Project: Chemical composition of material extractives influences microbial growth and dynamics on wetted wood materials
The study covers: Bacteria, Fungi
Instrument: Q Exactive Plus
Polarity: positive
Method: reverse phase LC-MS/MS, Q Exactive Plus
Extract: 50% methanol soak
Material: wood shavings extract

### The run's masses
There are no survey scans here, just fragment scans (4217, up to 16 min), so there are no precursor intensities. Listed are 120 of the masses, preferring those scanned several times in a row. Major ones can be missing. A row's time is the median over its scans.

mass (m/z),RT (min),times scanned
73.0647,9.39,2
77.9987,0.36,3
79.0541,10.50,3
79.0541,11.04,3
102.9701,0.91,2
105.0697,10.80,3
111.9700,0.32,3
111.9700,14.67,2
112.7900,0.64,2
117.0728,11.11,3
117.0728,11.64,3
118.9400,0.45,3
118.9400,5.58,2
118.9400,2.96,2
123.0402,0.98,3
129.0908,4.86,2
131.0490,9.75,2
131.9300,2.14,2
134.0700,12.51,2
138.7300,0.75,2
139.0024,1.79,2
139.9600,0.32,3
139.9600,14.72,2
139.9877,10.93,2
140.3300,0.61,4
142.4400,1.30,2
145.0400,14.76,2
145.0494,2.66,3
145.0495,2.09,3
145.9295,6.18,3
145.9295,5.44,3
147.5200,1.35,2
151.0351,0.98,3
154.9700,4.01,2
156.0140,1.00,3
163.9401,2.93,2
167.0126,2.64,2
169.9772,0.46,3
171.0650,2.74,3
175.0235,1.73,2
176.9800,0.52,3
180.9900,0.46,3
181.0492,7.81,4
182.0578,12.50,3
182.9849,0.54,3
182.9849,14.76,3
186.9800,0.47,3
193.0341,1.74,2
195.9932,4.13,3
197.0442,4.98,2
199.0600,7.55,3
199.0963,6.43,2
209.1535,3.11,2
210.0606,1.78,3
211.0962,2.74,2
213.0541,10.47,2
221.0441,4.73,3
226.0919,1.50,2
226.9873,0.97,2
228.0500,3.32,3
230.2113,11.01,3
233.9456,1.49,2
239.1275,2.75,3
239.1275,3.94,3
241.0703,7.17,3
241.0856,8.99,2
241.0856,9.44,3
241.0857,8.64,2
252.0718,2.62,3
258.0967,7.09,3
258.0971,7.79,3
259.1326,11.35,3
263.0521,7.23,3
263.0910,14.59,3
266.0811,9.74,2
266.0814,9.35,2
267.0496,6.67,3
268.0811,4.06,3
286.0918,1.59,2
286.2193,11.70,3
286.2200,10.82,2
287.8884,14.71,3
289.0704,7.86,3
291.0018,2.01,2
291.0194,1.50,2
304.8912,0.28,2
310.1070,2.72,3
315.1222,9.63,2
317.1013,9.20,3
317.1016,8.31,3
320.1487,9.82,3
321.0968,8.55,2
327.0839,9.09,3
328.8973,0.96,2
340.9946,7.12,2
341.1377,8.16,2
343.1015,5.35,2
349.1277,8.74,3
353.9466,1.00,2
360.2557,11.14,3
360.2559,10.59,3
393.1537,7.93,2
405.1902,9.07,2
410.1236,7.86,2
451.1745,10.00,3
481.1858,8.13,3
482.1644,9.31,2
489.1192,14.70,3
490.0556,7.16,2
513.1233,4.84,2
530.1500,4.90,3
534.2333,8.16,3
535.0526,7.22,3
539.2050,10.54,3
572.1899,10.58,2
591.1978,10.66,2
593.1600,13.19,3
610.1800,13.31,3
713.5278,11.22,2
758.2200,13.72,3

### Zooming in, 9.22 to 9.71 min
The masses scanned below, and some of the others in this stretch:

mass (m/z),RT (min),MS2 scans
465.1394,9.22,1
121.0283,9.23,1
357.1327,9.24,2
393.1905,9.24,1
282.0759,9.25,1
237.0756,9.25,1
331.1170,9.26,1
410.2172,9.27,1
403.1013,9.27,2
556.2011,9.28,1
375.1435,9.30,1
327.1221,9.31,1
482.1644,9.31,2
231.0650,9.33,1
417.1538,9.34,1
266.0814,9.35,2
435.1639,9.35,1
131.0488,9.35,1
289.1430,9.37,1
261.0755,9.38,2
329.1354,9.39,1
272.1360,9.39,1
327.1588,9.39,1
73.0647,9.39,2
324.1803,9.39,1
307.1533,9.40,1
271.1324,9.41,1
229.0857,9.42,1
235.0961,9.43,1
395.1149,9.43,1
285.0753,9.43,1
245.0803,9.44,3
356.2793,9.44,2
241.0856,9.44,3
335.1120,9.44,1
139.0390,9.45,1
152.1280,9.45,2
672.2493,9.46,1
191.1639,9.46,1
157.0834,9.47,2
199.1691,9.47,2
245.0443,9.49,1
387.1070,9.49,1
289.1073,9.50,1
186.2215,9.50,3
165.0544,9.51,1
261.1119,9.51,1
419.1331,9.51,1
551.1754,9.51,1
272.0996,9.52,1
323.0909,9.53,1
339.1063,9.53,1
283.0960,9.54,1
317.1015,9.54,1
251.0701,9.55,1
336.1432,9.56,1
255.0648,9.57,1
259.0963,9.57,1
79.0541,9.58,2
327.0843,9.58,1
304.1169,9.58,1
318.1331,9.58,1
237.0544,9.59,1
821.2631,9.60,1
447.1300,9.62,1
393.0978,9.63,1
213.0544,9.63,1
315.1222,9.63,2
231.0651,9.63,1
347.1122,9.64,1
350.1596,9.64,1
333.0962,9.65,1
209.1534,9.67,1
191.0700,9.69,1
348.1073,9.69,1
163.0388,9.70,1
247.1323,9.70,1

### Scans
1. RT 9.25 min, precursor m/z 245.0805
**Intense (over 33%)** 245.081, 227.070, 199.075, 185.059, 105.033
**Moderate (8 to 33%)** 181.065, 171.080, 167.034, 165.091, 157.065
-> Composition C14H13O4+; not identified further.
Peaks:
- 105.033 = C7H5O+
- 157.065 = C11H9O+ (C3H4O3 lost)
- 167.034 = C8H7O4+ (C6H6 lost)
- 171.080 = C12H11O+ (C2H2O3 lost)
- 181.065 = C13H9O+ (CH2O2 + H2O lost)
- 185.059 = C12H9O2+ (C2H4O2 lost)
- 199.075 = C13H11O2+ (CH2O2 lost)
- 227.070 = C14H11O3+ (H2O lost)
- 245.081 = C14H13O4+ precursor

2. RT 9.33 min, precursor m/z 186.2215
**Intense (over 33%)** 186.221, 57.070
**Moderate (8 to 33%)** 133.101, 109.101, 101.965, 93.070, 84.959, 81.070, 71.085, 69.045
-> Composition C12H28N+; not identified further.

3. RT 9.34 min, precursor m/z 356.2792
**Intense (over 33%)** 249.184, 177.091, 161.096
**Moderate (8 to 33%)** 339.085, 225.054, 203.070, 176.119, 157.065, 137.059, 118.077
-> [M+NH4]+ of C20H34O4; best candidate, uncertain: 1,4-bis(2-tert-butylperoxypropan-2-yl)benzene, CC(C)(C)OOC(C)(C)c1ccc(C(C)(C)OOC(C)(C)C)cc1.
Peaks:
- 137.059 = C8H9O2+
- 157.065 = C11H9O+
- 161.096 = C11H13O+
- 177.091 = C11H13O2+
Possible structures for C20H34O4 [M+NH4]+ (probability):
- 1,4-bis(2-tert-butylperoxypropan-2-yl)benzene, CC(C)(C)OOC(C)(C)c1ccc(C(C)(C)OOC(C)(C)C)cc1, p=54%
- something else, p=46%

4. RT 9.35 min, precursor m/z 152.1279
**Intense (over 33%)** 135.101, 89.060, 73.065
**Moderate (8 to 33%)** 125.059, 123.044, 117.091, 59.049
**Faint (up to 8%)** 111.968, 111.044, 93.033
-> [M+NH4]+ of C6H14O3; best candidate, uncertain: 2-(2-Ethoxyethoxy)ethanol, CCOCCOCCO. Class: Organooxygen compounds.
Peaks:
- 59.049 = C3H7O+
- 73.065 = C4H9O+
- 89.060 = C4H9O2+
- 117.091 = C6H13O2+ (H2O + NH3 lost)
- 135.101 = C6H15O3+ (NH3 lost)
Possible structures for C6H14O3 [M+NH4]+ (probability):
- 2-(2-Ethoxyethoxy)ethanol, CCOCCOCCO, p=50%
- something else, p=50%

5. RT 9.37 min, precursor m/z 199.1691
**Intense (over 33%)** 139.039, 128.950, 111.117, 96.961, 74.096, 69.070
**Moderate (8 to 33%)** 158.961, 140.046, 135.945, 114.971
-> Ion C12H23O2+, likely [M+H]+ of C12H22O2; structure open. Much of the strong signal is not assigned to this ion.

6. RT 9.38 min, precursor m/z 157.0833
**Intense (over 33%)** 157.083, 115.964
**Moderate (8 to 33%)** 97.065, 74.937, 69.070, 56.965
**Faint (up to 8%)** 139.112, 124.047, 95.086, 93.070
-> Best ion formula, uncertain: C6H14NaO3+. This scan alone may not settle the call.

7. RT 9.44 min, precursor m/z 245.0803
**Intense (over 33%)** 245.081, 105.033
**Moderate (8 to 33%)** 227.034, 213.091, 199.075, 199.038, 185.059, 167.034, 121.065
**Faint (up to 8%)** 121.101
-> Best ion formula, uncertain: C14H13O4+.
Peaks:
- 105.033 = C7H5O+
- 121.065 = C8H9O+
- 167.034 = C8H7O4+ (C6H6 lost)
- 185.059 = C12H9O2+ (C2H4O2 lost)
- 199.038 = C12H7O3+ (C2H6O lost)
- 199.075 = C13H11O2+ (CH2O2 lost)
- 245.081 = C14H13O4+ precursor

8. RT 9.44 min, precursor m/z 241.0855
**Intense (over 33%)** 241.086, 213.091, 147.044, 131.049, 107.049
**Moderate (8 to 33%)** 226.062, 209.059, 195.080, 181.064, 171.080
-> Composition C15H13O3+; not identified further. Possibly formed in the source.
Peaks:
- 107.049 = C7H7O+
- 131.049 = C9H7O+
- 147.044 = C9H7O2+ (C6H6O lost)
- 171.080 = C12H11O+ (C3H2O2 lost)
- 181.064 = C13H9O+ (C2H4O2 lost)
- 195.080 = C14H11O+ (CH2O2 lost)
- 209.059 = C14H9O2+ (CH4O lost)
- 213.091 = C14H13O2+ (CO lost)
- 241.086 = C15H13O3+ precursor

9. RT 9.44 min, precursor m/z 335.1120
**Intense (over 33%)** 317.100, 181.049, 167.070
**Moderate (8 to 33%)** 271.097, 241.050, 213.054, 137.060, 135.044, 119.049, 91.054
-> Best ion formula, uncertain: C17H19O7+.
Peaks:
- 91.054 = C7H7+
- 119.049 = C8H7O+
- 135.044 = C8H7O2+
- 137.060 = C8H9O2+
- 167.070 = C9H11O3+
- 181.049 = C9H9O4+
- 213.054 = C13H9O3+
- 241.050 = C14H9O4+
- 271.097 = C16H15O4+ (CH2O2 + H2O lost)
- 317.100 = C17H17O6+ (H2O lost)
Possible structures for C17H18O7 [M+H]+ (probability):
- COc1cc(OC)c2c(c1)OC(c1cc(O)c(O)c(O)c1)C(O)C2, p=18%
- something else, p=82%

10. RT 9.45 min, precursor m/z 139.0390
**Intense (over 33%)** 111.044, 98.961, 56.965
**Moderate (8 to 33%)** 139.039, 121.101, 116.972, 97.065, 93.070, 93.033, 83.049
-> Composition C7H7O3+; not identified further. Much of the strong signal is not assigned to this ion.

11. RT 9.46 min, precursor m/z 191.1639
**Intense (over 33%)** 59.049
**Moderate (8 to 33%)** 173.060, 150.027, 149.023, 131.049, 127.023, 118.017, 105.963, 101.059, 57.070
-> Ion C10H23O3+, likely [M+H]+ of C10H22O3; structure open. Class: Organooxygen compounds.
Peaks:
- 57.070 = C4H9+
- 59.049 = C3H7O+
- 101.059 = C5H9O2+
Possible structures for C10H22O3 [M+H]+ (probability):
- 1-(1-butoxypropan-2-yloxy)propan-2-ol, CCCCOCC(C)OCC(C)O, p=20%
- 2-(2-butoxypropoxy)propan-1-ol, CCCCOC(C)COC(C)CO, p=4%
- something else, p=76%

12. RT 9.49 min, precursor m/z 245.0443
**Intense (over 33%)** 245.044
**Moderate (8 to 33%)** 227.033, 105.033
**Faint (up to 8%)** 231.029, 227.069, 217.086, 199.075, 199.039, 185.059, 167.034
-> Best ion formula, uncertain: C13H9O5+.
Peaks:
- 105.033 = C7H5O+
- 199.039 = C12H7O3+ (CH2O2 lost)
- 227.033 = C13H7O4+ (H2O lost)
- 231.029 = C12H7O5+ (CH2 lost)
- 245.044 = C13H9O5+ precursor

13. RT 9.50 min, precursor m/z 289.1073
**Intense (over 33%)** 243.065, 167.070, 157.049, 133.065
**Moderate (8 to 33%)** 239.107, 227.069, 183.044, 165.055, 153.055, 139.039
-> Best ion formula, uncertain: C16H17O5+.
Peaks:
- 133.065 = C9H9O+
- 139.039 = C7H7O3+
- 153.055 = C8H9O3+
- 157.049 = C7H9O4+
- 165.055 = C9H9O3+
- 167.070 = C9H11O3+
- 183.044 = C12H7O2+
- 227.069 = C14H11O3+ (C2H6O2 lost)
- 243.065 = C14H11O4+ (C2H6O lost)

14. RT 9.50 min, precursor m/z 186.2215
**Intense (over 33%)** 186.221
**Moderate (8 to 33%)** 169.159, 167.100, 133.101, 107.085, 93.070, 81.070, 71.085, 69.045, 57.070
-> Best ion formula, uncertain: C12H28N+.

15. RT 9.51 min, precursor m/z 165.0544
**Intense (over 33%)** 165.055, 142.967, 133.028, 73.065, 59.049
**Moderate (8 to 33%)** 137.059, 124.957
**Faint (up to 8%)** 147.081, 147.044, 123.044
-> Best ion formula, uncertain: C9H9O3+.

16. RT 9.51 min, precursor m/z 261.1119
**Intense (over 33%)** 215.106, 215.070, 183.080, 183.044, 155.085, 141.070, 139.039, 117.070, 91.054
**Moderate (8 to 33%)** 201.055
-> Ion C15H17O4+, likely [M+H]+ of C15H16O4; structure open.
Peaks:
- 91.054 = C7H7+
- 117.070 = C9H9+
- 139.039 = C7H7O3+
- 141.070 = C11H9+
- 155.085 = C12H11+
- 183.044 = C12H7O2+
- 183.080 = C13H11O+ (C2H6O3 lost)
- 201.055 = C12H9O3+ (C3H8O lost)
- 215.070 = C13H11O3+ (C2H6O lost)
- 215.106 = C14H15O2+ (CH2O2 lost)

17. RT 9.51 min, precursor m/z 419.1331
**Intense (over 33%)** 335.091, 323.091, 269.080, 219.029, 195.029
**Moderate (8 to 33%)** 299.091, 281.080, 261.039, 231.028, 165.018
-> Ion C21H23O9+, likely [M+H]+ of C21H22O9; structure open.
Peaks:
- 165.018 = C8H5O4+
- 195.029 = C9H7O5+
- 219.029 = C11H7O5+
- 231.028 = C12H7O5+
- 261.039 = C13H9O6+
- 269.080 = C16H13O4+
- 281.080 = C17H13O4+
- 299.091 = C17H15O5+
- 323.091 = C19H15O5+
- 335.091 = C20H15O5+
Possible structures for C21H22O9 [M+H]+ (probability):
- O=C1CC(c2ccccc2)Oc2cc(O)c(C3OC(CO)C(O)C(O)C3O)c(O)c21 (in silico), p=18%
- O=C1CC(c2ccccc2)Oc2c1c(O)cc(O)c2C1OC(CO)C(O)C(O)C1O, p=3%
- something else, p=79%

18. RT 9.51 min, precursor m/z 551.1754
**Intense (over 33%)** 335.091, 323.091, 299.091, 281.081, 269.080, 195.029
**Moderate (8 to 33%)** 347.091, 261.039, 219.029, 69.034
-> Ion C26H31O13+, likely [M+H]+ of C26H30O13; structure open.
Peaks:
- 69.034 = C4H5O+
- 195.029 = C9H7O5+
- 219.029 = C11H7O5+
- 261.039 = C13H9O6+
- 269.080 = C16H13O4+
- 281.081 = C17H13O4+
- 299.091 = C17H15O5+
- 323.091 = C19H15O5+

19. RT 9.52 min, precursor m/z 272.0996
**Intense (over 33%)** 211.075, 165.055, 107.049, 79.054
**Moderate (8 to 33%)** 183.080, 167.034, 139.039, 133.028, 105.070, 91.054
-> Reads as calcium adduct ion (CaC14H18NO2+).

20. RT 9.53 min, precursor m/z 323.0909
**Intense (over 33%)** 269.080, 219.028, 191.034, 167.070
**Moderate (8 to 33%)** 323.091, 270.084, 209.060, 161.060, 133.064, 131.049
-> Ion C17H16NaO5+, likely [M+Na]+ of C17H16O5; structure open. Another ion of the same compound would help confirm this.
Peaks:
- 131.049 = C9H7O+
- 133.064 = C9H9O+
- 161.060 = C10H9O2+
- 209.060 = C14H9O2+
- 323.091 = C17H16NaO5+ precursor

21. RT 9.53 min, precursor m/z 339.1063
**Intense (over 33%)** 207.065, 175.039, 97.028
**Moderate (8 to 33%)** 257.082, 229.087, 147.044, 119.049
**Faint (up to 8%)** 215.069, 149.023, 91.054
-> Ion C16H19O8+, likely [M+H]+ of C16H18O8; structure open.
Peaks:
- 91.054 = C7H7+
- 97.028 = C5H5O2+
- 119.049 = C8H7O+
- 147.044 = C9H7O2+
- 149.023 = C8H5O3+
- 175.039 = C10H7O3+
- 207.065 = C11H11O4+
- 215.069 = C13H11O3+
- 229.087 = C14H13O3+
- 257.082 = C15H13O4+
Possible structures for C16H18O8 [M+H]+ (probability):
- COc1cc(C=CC(=O)OCC2OC(=O)CC2O)cc(OC)c1O (in silico), p=11%
- something else, p=89%

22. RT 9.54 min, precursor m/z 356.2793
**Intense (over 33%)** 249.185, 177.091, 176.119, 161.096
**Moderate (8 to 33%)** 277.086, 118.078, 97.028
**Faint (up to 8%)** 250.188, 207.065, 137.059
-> [M+NH4]+ of C20H34O4; best candidate, uncertain: 1,4-bis(2-tert-butylperoxypropan-2-yl)benzene, CC(C)(C)OOC(C)(C)c1ccc(C(C)(C)OOC(C)(C)C)cc1.
Peaks:
- 97.028 = C5H5O2+
- 137.059 = C8H9O2+
- 161.096 = C11H13O+
- 177.091 = C11H13O2+
Possible structures for C20H34O4 [M+NH4]+ (probability):
- 1,4-bis(2-tert-butylperoxypropan-2-yl)benzene, CC(C)(C)OOC(C)(C)c1ccc(C(C)(C)OOC(C)(C)C)cc1, p=56%
- something else, p=44%

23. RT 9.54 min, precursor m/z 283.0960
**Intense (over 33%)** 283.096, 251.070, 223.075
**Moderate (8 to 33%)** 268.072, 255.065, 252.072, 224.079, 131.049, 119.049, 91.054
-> Composition C17H15O4+; not identified further.
Peaks:
- 91.054 = C7H7+
- 119.049 = C8H7O+
- 131.049 = C9H7O+
- 223.075 = C15H11O2+ (C2H4O2 lost)
- 251.070 = C16H11O3+ (CH4O lost)
- 255.065 = C15H11O4+ (C2H4 lost)
- 283.096 = C17H15O4+ precursor

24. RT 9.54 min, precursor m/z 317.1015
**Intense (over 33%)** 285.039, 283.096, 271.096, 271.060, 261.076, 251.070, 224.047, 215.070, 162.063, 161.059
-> Ion C17H17O6+, likely [M+H]+ of C17H16O6; structure open.
Peaks:
- 161.059 = C10H9O2+
- 215.070 = C13H11O3+
- 251.070 = C16H11O3+
- 261.076 = C14H13O5+ (C3H4O lost)
- 271.060 = C15H11O5+ (C2H6O lost)
- 271.096 = C16H15O4+ (CH2O2 lost)
Possible structures for C17H16O6 [M+H]+ (probability):
- Pendulone, COC1=C(OC)C(=O)C(C2COc3cc(O)ccc3C2)=CC1=O, p=9%
- COC(=O)CC1CC2=C(C(=O)c3c(O)cccc3C2=O)C(C)O1, p=3%
- something else, p=88%

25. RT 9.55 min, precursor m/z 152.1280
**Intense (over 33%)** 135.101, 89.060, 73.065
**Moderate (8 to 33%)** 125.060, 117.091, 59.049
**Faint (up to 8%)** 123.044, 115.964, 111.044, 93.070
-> [M+NH4]+ of C6H14O3; best candidate, uncertain: 2-(2-Ethoxyethoxy)ethanol, CCOCCOCCO. Class: Organooxygen compounds.
Peaks:
- 59.049 = C3H7O+
- 73.065 = C4H9O+
- 89.060 = C4H9O2+
- 117.091 = C6H13O2+ (H2O + NH3 lost)
- 135.101 = C6H15O3+ (NH3 lost)
Possible structures for C6H14O3 [M+NH4]+ (probability):
- 2-(2-Ethoxyethoxy)ethanol, CCOCCOCCO, p=50%
- something else, p=50%

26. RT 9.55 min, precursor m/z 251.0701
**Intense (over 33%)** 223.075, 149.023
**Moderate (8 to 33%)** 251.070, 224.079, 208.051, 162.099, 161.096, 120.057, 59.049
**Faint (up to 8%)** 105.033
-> Composition C16H11O3+; not identified further. Possibly formed in the source.
Peaks:
- 105.033 = C7H5O+
- 149.023 = C8H5O3+
- 223.075 = C15H11O2+ (CO lost)
- 251.070 = C16H11O3+ precursor

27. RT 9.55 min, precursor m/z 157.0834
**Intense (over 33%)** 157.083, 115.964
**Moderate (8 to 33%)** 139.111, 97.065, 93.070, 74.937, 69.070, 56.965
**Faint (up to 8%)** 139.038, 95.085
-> Composition C6H14NaO3+; not identified further. Another ion of the same compound would help confirm this. Much of the strong signal is not assigned to this ion.

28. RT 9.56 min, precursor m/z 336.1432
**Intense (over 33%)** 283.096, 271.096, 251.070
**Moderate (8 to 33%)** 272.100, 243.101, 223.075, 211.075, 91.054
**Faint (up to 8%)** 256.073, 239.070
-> Best ion formula, uncertain: C17H22NO6+.
Peaks:
- 91.054 = C7H7+
- 211.075 = C14H11O2+
- 223.075 = C15H11O2+
- 239.070 = C15H11O3+
- 243.101 = C15H15O3+ (C2H7NO3 lost)
- 251.070 = C16H11O3+
- 271.096 = C16H15O4+
- 283.096 = C17H15O4+ (2 H2O + NH3 lost)

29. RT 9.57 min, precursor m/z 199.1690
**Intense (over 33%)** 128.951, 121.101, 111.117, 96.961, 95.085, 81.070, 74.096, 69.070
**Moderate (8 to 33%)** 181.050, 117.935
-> Ion C12H23O2+, likely [M+H]+ of C12H22O2; structure open. Much of the strong signal is not assigned to this ion.

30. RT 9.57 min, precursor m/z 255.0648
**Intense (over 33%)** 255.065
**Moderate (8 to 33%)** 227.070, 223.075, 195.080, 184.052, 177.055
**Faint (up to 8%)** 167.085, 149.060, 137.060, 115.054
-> Ion C15H11O4+, likely [M+H]+ of C15H10O4; structure open.
Peaks:
- 115.054 = C9H7+
- 167.085 = C13H11+ (C2O4 lost)
- 227.070 = C14H11O3+ (CO lost)
- 255.065 = C15H11O4+ precursor
Possible structures for C15H10O4 [M+H]+ (probability):
- 4-hydroxy-7-methoxyphenanthrene-1,2-dione, COc1ccc2c3c(ccc2c1)C(=O)C(=O)C=C3O, p=4%
- 9-hydroxy-5-methoxyanthracene-1,4-dione, COc1cccc2c(O)c3c(cc12)C(=O)C=CC3=O, p=4%
- 3-hydroxy-4-methoxyphenanthrene-1,2-dione, COC1=C(O)C(=O)C(=O)c2ccc3ccccc3c21, p=3%
- something else, p=89%

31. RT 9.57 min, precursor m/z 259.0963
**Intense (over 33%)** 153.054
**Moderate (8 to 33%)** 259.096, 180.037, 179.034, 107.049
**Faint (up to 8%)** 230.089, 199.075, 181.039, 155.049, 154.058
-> Ion C15H15O4+, likely [M+H]+ of C15H14O4; structure open.
Peaks:
- 107.049 = C7H7O+
- 153.054 = C8H9O3+
- 155.049 = C11H7O+
- 179.034 = C9H7O4+ (C6H8 lost)
- 259.096 = C15H15O4+ precursor

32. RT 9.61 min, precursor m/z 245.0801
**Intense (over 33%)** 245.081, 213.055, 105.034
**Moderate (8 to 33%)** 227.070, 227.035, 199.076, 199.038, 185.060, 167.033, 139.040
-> Composition C14H13O4+; not identified further.
Peaks:
- 105.034 = C7H5O+
- 139.040 = C7H7O3+
- 167.033 = C8H7O4+ (C6H6 lost)
- 185.060 = C12H9O2+ (C2H4O2 lost)
- 199.038 = C12H7O3+ (C2H6O lost)
- 199.076 = C13H11O2+ (CH2O2 lost)
- 213.055 = C13H9O3+ (CH4O lost)
- 227.070 = C14H11O3+ (H2O lost)
- 245.081 = C14H13O4+ precursor

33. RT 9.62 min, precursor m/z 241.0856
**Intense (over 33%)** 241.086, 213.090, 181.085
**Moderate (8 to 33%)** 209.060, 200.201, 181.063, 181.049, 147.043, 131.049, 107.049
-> Composition C15H13O3+; not identified further.
Peaks:
- 107.049 = C7H7O+
- 131.049 = C9H7O+
- 147.043 = C9H7O2+ (C6H6O lost)
- 181.063 = C13H9O+ (C2H4O2 lost)
- 209.060 = C14H9O2+ (CH4O lost)
- 213.090 = C14H13O2+ (CO lost)
- 241.086 = C15H13O3+ precursor

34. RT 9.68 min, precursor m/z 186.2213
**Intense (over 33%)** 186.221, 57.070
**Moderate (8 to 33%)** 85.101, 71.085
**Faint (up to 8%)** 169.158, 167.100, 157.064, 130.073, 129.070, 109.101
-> Best ion formula, uncertain: C12H28N+. This scan alone may not settle the call.
Peaks:
- 57.070 = C4H9+
- 71.085 = C5H11+
- 85.101 = C6H13+
- 186.221 = C12H28N+ precursor

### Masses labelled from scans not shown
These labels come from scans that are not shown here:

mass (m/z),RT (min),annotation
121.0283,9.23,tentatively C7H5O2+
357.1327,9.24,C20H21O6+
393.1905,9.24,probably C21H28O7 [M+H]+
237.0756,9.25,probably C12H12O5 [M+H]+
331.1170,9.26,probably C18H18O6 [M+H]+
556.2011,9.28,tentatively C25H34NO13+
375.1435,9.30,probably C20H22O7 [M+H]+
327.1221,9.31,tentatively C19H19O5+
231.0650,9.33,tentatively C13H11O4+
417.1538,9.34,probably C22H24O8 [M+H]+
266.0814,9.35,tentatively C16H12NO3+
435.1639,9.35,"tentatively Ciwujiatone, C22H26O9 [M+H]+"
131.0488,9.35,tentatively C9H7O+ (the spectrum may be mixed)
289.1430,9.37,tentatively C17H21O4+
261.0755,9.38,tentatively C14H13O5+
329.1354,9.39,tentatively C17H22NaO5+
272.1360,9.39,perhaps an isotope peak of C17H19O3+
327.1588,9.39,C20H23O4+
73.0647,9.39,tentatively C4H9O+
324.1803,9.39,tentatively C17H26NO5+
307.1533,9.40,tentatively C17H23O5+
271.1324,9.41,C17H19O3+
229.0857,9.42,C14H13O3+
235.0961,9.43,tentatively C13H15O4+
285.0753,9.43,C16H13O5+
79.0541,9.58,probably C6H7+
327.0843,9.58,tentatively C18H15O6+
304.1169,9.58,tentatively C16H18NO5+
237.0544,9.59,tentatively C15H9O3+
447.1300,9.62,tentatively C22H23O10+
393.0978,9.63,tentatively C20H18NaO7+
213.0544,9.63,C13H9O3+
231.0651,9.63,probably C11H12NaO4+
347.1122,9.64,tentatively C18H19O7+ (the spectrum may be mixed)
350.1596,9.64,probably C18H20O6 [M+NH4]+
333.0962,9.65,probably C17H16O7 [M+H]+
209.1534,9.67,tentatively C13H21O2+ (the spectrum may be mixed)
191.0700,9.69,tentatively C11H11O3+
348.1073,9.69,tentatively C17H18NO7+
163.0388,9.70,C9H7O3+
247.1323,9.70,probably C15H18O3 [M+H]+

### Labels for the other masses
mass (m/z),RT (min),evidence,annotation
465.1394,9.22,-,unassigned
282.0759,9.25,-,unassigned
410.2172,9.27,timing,probably [M+NH4]+ of the molecule that gives 393.1905 (C21H28O7)
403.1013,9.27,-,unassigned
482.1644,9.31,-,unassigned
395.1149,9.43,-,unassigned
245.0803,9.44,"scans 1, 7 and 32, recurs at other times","C14H13O4+ (perhaps background, or a peak's tail)"
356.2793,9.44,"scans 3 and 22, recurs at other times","tentatively 1,4-bis(2-tert-butylperoxypropan-2-yl)benzene, C20H34O4 [M+NH4]+, usually a lab contaminant (perhaps background, or a peak's tail)"
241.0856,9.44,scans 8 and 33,C15H13O3+
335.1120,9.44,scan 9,tentatively C17H19O7+
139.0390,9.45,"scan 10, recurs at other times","probably C7H7O3+ (the spectrum may be mixed) (perhaps background, or a peak's tail)"
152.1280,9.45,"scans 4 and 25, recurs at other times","tentatively 2-(2-Ethoxyethoxy)ethanol, C6H14O3 [M+NH4]+, usually a lab contaminant (perhaps background, or a peak's tail)"
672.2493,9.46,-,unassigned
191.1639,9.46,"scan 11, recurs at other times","probably C10H22O3 [M+H]+ (perhaps background, or a peak's tail)"
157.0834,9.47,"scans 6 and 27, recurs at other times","tentatively C6H14NaO3+ (perhaps background, or a peak's tail)"
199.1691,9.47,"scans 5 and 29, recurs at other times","probably C12H22O2 [M+H]+ (the spectrum may be mixed) (perhaps background, or a peak's tail)"
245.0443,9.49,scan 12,tentatively C13H9O5+
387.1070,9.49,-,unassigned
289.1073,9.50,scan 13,tentatively C16H17O5+
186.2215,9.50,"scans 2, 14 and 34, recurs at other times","probably C12H28N+ (perhaps background, or a peak's tail)"
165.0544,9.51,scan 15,tentatively C9H9O3+
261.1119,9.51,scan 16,probably C15H16O4 [M+H]+
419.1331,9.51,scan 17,probably C21H22O9 [M+H]+
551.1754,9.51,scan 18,probably C26H30O13 [M+H]+
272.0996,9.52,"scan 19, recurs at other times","probably a calcium adduct ion (perhaps background, or a peak's tail)"
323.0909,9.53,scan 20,probably C17H16O5 [M+Na]+
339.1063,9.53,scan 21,probably C16H18O8 [M+H]+
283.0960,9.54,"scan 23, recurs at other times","C17H15O4+ (perhaps background, or a peak's tail)"
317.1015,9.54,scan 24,probably C17H16O6 [M+H]+
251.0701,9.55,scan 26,probably C16H11O3+
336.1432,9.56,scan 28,tentatively C17H22NO6+
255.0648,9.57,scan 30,probably C15H10O4 [M+H]+
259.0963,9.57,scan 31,probably C15H14O4 [M+H]+
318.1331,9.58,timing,probably [M+NH4]+ of the molecule that gives 323.0909 (C17H16O5)
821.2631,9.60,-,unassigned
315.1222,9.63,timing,probably [M+H-H2O]+ of the molecule that gives 350.1596 (C18H20O6)

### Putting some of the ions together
- At 9.24 min, 2 masses probably come from one molecule, C21H28O7: 393.1905 [M+H]+ and 410.2172 [M+NH4]+.
- At 9.53 min, 2 masses probably come from one molecule, C17H16O5: 323.0909 [M+Na]+ and 318.1331 [M+NH4]+.
- At 9.64 min, 2 masses probably come from one molecule, C18H20O6: 350.1596 [M+NH4]+ and 315.1222 [M+H-H2O]+.